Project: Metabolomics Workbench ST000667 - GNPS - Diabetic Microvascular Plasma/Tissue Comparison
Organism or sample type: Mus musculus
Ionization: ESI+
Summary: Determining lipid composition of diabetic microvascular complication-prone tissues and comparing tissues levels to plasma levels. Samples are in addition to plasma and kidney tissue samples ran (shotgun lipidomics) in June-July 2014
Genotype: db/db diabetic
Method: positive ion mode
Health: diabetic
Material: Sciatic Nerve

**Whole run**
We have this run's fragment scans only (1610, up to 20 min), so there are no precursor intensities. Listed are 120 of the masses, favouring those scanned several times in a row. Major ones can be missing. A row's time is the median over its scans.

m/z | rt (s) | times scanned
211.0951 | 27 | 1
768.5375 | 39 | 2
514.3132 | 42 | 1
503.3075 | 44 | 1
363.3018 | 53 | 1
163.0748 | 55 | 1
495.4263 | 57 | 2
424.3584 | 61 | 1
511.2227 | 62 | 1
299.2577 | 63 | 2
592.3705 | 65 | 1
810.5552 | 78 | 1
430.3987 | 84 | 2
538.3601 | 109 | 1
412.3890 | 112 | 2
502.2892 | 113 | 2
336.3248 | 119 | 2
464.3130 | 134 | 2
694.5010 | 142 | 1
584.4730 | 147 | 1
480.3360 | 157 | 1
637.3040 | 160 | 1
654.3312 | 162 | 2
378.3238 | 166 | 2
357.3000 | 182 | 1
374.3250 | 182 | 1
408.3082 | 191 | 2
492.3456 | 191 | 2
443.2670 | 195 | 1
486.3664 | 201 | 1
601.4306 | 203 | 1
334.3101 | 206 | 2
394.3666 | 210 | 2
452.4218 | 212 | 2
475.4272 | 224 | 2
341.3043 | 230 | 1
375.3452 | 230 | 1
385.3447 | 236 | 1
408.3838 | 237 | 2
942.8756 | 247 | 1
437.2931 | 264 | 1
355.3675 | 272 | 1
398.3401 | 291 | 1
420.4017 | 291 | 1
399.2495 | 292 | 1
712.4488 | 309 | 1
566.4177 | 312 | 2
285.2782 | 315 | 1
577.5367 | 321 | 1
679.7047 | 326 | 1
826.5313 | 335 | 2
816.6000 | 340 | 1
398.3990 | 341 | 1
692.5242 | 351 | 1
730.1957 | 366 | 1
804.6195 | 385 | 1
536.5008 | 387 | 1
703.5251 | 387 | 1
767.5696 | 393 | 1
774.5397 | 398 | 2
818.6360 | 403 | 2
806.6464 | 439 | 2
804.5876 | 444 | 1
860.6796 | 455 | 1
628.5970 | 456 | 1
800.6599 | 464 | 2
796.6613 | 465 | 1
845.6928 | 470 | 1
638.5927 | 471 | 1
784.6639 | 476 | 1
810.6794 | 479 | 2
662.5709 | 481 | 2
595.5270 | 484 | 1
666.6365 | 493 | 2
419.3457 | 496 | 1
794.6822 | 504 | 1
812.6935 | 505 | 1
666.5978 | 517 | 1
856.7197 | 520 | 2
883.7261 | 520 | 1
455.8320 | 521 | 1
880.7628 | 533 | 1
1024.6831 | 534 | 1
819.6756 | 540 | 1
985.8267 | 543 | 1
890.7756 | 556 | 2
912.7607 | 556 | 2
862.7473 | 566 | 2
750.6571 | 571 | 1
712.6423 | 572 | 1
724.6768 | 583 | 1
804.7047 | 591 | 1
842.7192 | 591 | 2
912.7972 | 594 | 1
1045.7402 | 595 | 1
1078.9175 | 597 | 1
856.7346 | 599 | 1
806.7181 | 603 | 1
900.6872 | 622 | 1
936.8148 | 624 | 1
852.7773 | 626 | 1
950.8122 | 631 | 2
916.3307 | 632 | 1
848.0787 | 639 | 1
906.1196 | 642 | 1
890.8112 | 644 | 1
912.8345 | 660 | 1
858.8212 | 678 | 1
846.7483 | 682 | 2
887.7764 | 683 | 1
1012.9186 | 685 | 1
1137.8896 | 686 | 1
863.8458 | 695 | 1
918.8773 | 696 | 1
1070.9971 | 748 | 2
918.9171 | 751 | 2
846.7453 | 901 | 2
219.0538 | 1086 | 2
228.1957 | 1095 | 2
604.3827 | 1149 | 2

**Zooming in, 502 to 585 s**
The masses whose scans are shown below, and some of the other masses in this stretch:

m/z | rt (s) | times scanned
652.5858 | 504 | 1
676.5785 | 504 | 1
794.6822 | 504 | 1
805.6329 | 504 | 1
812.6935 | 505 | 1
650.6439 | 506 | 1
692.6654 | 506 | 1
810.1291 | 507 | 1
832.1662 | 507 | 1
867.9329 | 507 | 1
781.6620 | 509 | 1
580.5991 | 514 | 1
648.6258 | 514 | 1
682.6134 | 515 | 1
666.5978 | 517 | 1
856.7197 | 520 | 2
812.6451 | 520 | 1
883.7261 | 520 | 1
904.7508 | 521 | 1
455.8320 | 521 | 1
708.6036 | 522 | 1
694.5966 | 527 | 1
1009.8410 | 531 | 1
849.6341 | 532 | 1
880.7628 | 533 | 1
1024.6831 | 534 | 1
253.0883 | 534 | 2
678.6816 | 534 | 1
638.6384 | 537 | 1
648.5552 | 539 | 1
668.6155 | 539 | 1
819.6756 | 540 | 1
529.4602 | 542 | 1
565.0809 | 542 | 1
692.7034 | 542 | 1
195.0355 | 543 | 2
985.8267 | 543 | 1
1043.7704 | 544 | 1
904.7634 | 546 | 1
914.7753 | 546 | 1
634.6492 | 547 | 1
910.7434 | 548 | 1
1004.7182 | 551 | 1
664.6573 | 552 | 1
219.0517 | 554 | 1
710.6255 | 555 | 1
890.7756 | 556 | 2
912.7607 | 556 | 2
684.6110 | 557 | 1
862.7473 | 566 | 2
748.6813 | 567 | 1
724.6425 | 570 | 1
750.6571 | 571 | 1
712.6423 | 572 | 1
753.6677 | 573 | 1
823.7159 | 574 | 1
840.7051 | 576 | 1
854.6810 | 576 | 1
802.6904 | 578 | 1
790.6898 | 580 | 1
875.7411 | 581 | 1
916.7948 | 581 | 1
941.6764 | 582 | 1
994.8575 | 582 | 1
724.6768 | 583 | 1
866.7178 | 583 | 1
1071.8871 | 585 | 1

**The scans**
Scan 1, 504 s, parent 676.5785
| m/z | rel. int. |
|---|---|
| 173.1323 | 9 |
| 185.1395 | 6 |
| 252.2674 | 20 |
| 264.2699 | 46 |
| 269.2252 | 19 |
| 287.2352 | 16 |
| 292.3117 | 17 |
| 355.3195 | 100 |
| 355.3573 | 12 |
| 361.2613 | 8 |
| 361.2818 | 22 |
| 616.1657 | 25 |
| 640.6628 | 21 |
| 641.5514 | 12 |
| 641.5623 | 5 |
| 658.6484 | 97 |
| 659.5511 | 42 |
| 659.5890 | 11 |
Ion formula C42H78NO5+; adduct and structure open. Class: Glycerolipids.
Assigned peaks:
  659.5890 C42H77NO4+•
  641.5514 C42H73O4+
  355.3573 C23H47O2+
  355.3195 C22H43O3+
  269.2252 C20H29+
  264.2699 C18H34N+
  252.2674 C17H34N+
  173.1323 C13H17+

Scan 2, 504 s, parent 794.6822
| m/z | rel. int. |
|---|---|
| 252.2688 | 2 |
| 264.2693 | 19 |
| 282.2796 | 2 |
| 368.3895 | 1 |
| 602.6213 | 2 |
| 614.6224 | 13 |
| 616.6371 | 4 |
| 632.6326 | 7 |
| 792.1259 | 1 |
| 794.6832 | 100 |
Likely formula C48H93NO8 ([M+H-H2O]+, ion C48H92NO7+). Class: Sphingolipids.
Assigned peaks:
  794.6832 C48H92NO7+ (precursor)
  632.6326 C42H82NO2+
  616.6371 C42H82NO+
  614.6224 C42H80NO+
  602.6213 C41H80NO+
  368.3895 C24H50NO+
  282.2796 C18H36NO+
  264.2693 C18H34N+
  252.2688 C17H34N+

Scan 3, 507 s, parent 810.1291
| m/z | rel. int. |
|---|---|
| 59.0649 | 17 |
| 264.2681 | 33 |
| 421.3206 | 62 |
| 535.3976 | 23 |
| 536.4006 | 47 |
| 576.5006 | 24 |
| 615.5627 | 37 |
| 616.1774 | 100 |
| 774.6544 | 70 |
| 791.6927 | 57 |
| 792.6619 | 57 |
Best ion formula, uncertain: C23H39N7O17P3S+.

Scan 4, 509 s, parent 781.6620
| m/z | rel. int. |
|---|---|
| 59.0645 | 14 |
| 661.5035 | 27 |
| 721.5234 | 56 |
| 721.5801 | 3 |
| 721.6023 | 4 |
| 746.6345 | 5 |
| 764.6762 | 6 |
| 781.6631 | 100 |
Best ion formula, uncertain: C46H89N2O7+. Another ion of the same compound would help confirm this.

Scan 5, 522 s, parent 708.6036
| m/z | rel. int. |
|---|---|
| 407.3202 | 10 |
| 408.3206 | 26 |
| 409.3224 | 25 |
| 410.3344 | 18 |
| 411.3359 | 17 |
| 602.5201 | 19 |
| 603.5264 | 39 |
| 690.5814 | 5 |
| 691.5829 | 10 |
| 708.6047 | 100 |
Best ion formula, uncertain: C43H80NO6+. What was isolated is the M+2 isotope of that ion.

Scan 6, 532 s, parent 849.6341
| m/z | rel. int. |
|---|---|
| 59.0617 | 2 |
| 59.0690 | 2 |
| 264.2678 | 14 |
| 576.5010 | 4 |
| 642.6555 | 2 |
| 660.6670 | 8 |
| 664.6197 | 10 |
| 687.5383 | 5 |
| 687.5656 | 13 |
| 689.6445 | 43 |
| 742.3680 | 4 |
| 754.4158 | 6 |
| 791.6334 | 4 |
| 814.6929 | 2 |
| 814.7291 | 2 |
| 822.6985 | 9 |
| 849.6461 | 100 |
Best ion formula, uncertain: C48H91NaO8P+. Another ion of the same compound would help confirm this.
Assigned peaks:
  849.6461 C48H91NaO8P+ (precursor)
  687.5383 C39H76O7P+

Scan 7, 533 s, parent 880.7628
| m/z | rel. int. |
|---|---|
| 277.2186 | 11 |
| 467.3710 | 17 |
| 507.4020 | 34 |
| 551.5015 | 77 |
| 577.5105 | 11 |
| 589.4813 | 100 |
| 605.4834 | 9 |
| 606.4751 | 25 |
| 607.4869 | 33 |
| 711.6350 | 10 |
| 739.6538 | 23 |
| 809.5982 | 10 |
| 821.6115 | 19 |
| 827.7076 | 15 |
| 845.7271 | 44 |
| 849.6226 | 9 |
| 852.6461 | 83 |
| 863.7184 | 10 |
Ion formula C53H102NO8+; adduct and structure open.

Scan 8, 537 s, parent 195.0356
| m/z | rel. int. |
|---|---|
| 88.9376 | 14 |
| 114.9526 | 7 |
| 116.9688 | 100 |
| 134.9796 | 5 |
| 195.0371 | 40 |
Reads as inorganic or metal-containing ion.

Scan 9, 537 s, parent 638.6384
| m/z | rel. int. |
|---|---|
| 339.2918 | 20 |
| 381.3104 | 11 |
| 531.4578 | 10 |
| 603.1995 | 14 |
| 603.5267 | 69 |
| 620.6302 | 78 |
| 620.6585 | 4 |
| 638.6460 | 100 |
Ion formula C41H84NO3+; adduct and structure open. A better scan would help confirm this.

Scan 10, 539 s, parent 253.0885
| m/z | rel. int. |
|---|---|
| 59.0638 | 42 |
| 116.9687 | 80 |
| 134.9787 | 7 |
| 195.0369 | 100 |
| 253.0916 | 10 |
Best ion formula, uncertain: C9H17O8+. Possibly formed in the source. Some main peaks are unassigned, so the spectrum may be mixed.

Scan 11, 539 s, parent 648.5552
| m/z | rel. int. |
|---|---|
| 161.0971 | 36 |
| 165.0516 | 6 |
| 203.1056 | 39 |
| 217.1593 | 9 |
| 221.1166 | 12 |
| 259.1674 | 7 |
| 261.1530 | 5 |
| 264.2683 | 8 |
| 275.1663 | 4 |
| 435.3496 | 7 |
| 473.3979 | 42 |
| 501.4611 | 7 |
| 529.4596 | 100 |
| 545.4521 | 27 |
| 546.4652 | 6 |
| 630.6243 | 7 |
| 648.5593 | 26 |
Best ion formula, uncertain: C40H74NO5+.
Assigned peaks:
  648.5593 C40H74NO5+ (precursor)
  529.4596 C35H61O3+
  473.3979 C31H53O3+
  435.3496 C27H47O4+
  275.1663 C17H23O3+
  264.2683 C18H34N+
  221.1166 C13H17O3+
  217.1593 C15H21O+
  161.0971 C11H13O+

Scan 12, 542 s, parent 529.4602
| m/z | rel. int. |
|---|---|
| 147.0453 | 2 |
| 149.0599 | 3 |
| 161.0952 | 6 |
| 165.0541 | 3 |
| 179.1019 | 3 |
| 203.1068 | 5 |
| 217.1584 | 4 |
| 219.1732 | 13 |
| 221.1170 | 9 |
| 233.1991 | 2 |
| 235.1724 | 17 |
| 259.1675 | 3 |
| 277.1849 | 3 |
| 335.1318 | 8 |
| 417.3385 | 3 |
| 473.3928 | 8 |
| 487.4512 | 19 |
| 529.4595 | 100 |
Best ion formula, uncertain: C35H61O3+.
Chance of each structure for C35H60O3 [M+H]+:
  CCCCCCCCCCCCCCCCCCOC(=O)C=Cc1cc(C(C)(C)C)c(O)c(C(C)(C)C)c1 0.46
  CCCCCCCCCCCCCCCCCCOC(=O)C=Cc1cc(C(C)(C)C)cc(C(C)(C)C)c1O 0.04
  not listed 0.50
Assigned peaks:
  529.4595 C35H61O3+ (precursor)
  487.4512 C33H59O2+
  417.3385 C27H45O3+
  221.1170 C13H17O3+
  219.1732 C15H23O+
  217.1584 C15H21O+
  203.1068 C13H15O2+
  165.0541 C9H9O3+
  149.0599 C9H9O2+
  147.0453 C9H7O2+

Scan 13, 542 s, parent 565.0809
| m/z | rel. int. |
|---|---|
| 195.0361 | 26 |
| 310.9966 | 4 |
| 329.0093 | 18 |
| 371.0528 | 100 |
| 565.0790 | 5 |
Formula candidates: C16H27N2O16P2+, score 0.18. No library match.

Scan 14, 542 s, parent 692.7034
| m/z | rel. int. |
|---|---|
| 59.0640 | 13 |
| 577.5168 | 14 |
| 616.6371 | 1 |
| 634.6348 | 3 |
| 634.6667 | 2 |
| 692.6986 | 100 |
Reads as inorganic or metal-containing ion. A better scan would help confirm this.

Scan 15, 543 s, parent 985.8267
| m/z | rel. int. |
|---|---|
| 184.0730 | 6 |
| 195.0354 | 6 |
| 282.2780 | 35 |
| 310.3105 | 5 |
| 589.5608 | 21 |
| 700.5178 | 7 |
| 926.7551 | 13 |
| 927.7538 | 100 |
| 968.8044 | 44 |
Precursor loses NH3 to 968.8044, C3H9N to 926.7551. Formula: undetermined. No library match.

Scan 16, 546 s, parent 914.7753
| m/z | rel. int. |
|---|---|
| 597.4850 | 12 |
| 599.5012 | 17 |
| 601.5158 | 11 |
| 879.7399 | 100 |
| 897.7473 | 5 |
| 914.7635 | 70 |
Best ion formula, uncertain: C57H104NO7+.
Assigned peaks:
  879.7399 C57H99O6+
  599.5012 C39H67O4+
  597.4850 C39H65O4+

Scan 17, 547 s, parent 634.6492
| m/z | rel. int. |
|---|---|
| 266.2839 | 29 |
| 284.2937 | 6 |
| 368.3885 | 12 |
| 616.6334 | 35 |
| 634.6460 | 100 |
Ion formula C42H84NO2+; adduct and structure open.
Assigned peaks:
  634.6460 C42H84NO2+ (precursor)
  368.3885 C24H50NO+
  284.2937 C18H38NO+
  266.2839 C18H36N+

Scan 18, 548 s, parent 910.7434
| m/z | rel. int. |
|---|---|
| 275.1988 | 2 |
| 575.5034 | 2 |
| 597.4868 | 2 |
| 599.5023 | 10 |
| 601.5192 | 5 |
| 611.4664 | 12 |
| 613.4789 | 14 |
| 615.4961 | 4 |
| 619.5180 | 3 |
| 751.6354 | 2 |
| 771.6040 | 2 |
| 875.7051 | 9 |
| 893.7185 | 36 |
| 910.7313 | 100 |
Likely formula C57H96O7 ([M+NH4]+, ion C57H100NO7+). Class: Glycerolipids.
Assigned peaks:
  893.7185 C57H97O7+
  615.4961 C39H67O5+
  611.4664 C39H63O5+
  601.5192 C39H69O4+
  599.5023 C39H67O4+
  597.4868 C39H65O4+
  575.5034 C37H67O4+

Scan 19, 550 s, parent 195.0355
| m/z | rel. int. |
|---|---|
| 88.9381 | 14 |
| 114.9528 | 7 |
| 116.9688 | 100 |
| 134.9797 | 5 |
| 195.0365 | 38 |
Reads as inorganic or metal-containing ion.

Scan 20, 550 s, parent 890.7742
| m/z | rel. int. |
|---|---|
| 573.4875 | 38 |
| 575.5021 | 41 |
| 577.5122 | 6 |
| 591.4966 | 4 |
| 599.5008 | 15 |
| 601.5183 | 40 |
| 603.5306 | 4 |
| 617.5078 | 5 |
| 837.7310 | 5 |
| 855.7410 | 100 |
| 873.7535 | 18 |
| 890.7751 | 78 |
Precursor loses NH3 to 873.7535, H2O + NH3 to 855.7410. Formula: undetermined. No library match.

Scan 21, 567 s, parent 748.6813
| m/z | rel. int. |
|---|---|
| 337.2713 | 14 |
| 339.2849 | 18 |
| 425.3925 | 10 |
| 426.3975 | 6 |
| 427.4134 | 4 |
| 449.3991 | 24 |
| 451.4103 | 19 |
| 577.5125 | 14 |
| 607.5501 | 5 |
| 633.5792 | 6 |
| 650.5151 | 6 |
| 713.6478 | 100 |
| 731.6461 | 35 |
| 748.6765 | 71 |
Precursor loses H2O + NH3 to 713.6478. Formula: undetermined. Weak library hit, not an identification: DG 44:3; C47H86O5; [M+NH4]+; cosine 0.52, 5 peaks.

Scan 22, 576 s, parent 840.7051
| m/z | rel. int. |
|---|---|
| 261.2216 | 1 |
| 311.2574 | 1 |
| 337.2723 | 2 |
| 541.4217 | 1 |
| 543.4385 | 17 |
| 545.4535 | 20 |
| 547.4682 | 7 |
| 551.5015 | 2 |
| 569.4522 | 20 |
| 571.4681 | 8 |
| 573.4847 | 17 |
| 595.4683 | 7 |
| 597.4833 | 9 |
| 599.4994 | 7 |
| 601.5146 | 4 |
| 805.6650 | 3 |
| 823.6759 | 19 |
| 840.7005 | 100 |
Level 4: C53H94NO6+.
Assigned peaks:
  840.7005 C53H94NO6+ (precursor)
  551.5015 C35H67O4+
  543.4385 C35H59O4+
  337.2723 C21H37O3+
  311.2574 C19H35O3+
  261.2216 C18H29O+

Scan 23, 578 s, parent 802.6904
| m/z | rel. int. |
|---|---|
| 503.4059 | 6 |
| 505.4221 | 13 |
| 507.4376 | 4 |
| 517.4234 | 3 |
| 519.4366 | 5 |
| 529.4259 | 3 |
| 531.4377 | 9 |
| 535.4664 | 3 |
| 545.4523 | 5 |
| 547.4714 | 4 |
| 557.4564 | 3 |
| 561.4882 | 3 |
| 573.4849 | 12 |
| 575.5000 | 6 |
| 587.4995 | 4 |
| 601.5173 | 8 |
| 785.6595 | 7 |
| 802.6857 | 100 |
Level 4: C50H92NO6+.
Assigned peaks:
  802.6857 C50H92NO6+ (precursor)
  601.5173 C39H69O4+
  573.4849 C37H65O4+
  561.4882 C36H65O4+
  557.4564 C36H61O4+
  547.4714 C35H63O4+
  529.4259 C34H57O4+
  517.4234 C33H57O4+

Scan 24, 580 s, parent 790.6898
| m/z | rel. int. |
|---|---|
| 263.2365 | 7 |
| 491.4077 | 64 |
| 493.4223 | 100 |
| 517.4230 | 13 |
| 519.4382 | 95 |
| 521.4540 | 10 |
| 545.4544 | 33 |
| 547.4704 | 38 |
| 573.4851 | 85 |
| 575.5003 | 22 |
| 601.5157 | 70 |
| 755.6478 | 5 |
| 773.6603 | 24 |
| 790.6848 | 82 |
Level 4: C49H92NO6+.
Assigned peaks:
  790.6848 C49H92NO6+ (precursor)
  573.4851 C37H65O4+
  547.4704 C35H63O4+
  545.4544 C35H61O4+
  521.4540 C33H61O4+
  519.4382 C33H59O4+
  517.4230 C33H57O4+
  491.4077 C31H55O4+
  263.2365 C18H31O+

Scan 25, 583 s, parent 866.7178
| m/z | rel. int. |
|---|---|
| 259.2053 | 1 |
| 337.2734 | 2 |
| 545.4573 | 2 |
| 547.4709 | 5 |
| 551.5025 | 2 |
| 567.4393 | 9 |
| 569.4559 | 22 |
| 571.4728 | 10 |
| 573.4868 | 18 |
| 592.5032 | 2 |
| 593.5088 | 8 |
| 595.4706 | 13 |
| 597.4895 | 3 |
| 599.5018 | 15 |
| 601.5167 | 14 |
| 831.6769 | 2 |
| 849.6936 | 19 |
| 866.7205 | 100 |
Level 3: TG 52:7 | C55H92O6 | [M+NH4]+.
Assigned peaks:
  866.7205 C55H96NO6+ (precursor)
  849.6936 C55H93O6+
  601.5167 C39H69O4+
  599.5018 C39H67O4+
  597.4895 C39H65O4+
  595.4706 C39H63O4+
  573.4868 C37H65O4+
  571.4728 C37H63O4+
  569.4559 C37H61O4+
  567.4393 C37H59O4+
  551.5025 C35H67O4+
  547.4709 C35H63O4+
  545.4573 C35H61O4+
  337.2734 C21H37O3+
  259.2053 C18H27O+

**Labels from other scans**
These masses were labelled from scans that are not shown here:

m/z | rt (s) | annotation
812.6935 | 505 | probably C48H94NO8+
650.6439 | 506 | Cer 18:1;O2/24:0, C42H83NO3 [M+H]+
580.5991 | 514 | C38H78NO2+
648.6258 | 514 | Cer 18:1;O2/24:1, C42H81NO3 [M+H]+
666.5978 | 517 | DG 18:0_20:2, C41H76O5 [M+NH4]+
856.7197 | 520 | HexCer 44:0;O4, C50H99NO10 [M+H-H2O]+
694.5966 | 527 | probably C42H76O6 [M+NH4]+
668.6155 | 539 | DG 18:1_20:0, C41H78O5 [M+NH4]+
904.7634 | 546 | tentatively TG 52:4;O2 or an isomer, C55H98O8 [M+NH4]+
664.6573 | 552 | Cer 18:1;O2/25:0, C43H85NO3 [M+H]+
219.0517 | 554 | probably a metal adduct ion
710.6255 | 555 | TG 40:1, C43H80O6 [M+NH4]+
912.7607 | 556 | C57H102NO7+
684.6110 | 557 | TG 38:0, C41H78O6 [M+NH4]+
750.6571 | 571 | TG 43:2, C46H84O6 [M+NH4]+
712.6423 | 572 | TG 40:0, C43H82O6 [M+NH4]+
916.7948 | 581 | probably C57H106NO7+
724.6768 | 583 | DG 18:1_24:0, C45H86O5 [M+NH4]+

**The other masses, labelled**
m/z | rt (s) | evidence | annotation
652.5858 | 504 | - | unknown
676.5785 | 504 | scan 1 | C42H78NO5+
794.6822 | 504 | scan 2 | probably C48H93NO8 [M+H-H2O]+
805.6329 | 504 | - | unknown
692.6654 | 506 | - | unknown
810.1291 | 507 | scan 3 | tentatively C23H39N7O17P3S+
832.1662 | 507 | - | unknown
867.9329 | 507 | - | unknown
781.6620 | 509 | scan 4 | tentatively C46H89N2O7+
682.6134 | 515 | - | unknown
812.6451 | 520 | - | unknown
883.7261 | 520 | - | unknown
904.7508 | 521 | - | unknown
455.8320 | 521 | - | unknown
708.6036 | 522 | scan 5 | perhaps an isotope peak of C43H80NO6+
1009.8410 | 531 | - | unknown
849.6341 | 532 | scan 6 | tentatively C48H91NaO8P+
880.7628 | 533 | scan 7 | probably C53H102NO8+
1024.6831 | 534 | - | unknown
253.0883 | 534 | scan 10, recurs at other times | tentatively C9H17O8+ (the spectrum may be mixed) (perhaps background, or a peak's tail)
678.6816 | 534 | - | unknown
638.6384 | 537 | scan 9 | probably C41H84NO3+
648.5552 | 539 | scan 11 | tentatively C40H74NO5+
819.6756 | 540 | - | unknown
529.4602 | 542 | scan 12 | tentatively C35H61O3+
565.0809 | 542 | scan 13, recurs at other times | unknown (perhaps background, or a peak's tail)
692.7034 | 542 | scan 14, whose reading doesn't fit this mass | unknown
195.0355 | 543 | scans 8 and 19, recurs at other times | probably an inorganic or metal-containing ion (perhaps background, or a peak's tail)
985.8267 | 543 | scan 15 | unknown
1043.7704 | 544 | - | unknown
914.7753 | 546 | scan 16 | tentatively C57H104NO7+
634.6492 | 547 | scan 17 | C42H84NO2+
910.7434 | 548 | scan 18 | probably C57H96O7 [M+NH4]+
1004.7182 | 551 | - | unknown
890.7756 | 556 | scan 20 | unknown
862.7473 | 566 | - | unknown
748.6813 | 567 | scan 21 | unknown
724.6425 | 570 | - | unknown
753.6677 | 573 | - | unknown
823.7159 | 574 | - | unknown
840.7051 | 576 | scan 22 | C53H94NO6+
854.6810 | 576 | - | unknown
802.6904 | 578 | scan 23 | C50H92NO6+
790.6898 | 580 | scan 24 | C49H92NO6+
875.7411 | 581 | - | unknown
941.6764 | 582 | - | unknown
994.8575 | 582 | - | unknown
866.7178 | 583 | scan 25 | TG 52:7, C55H92O6 [M+NH4]+
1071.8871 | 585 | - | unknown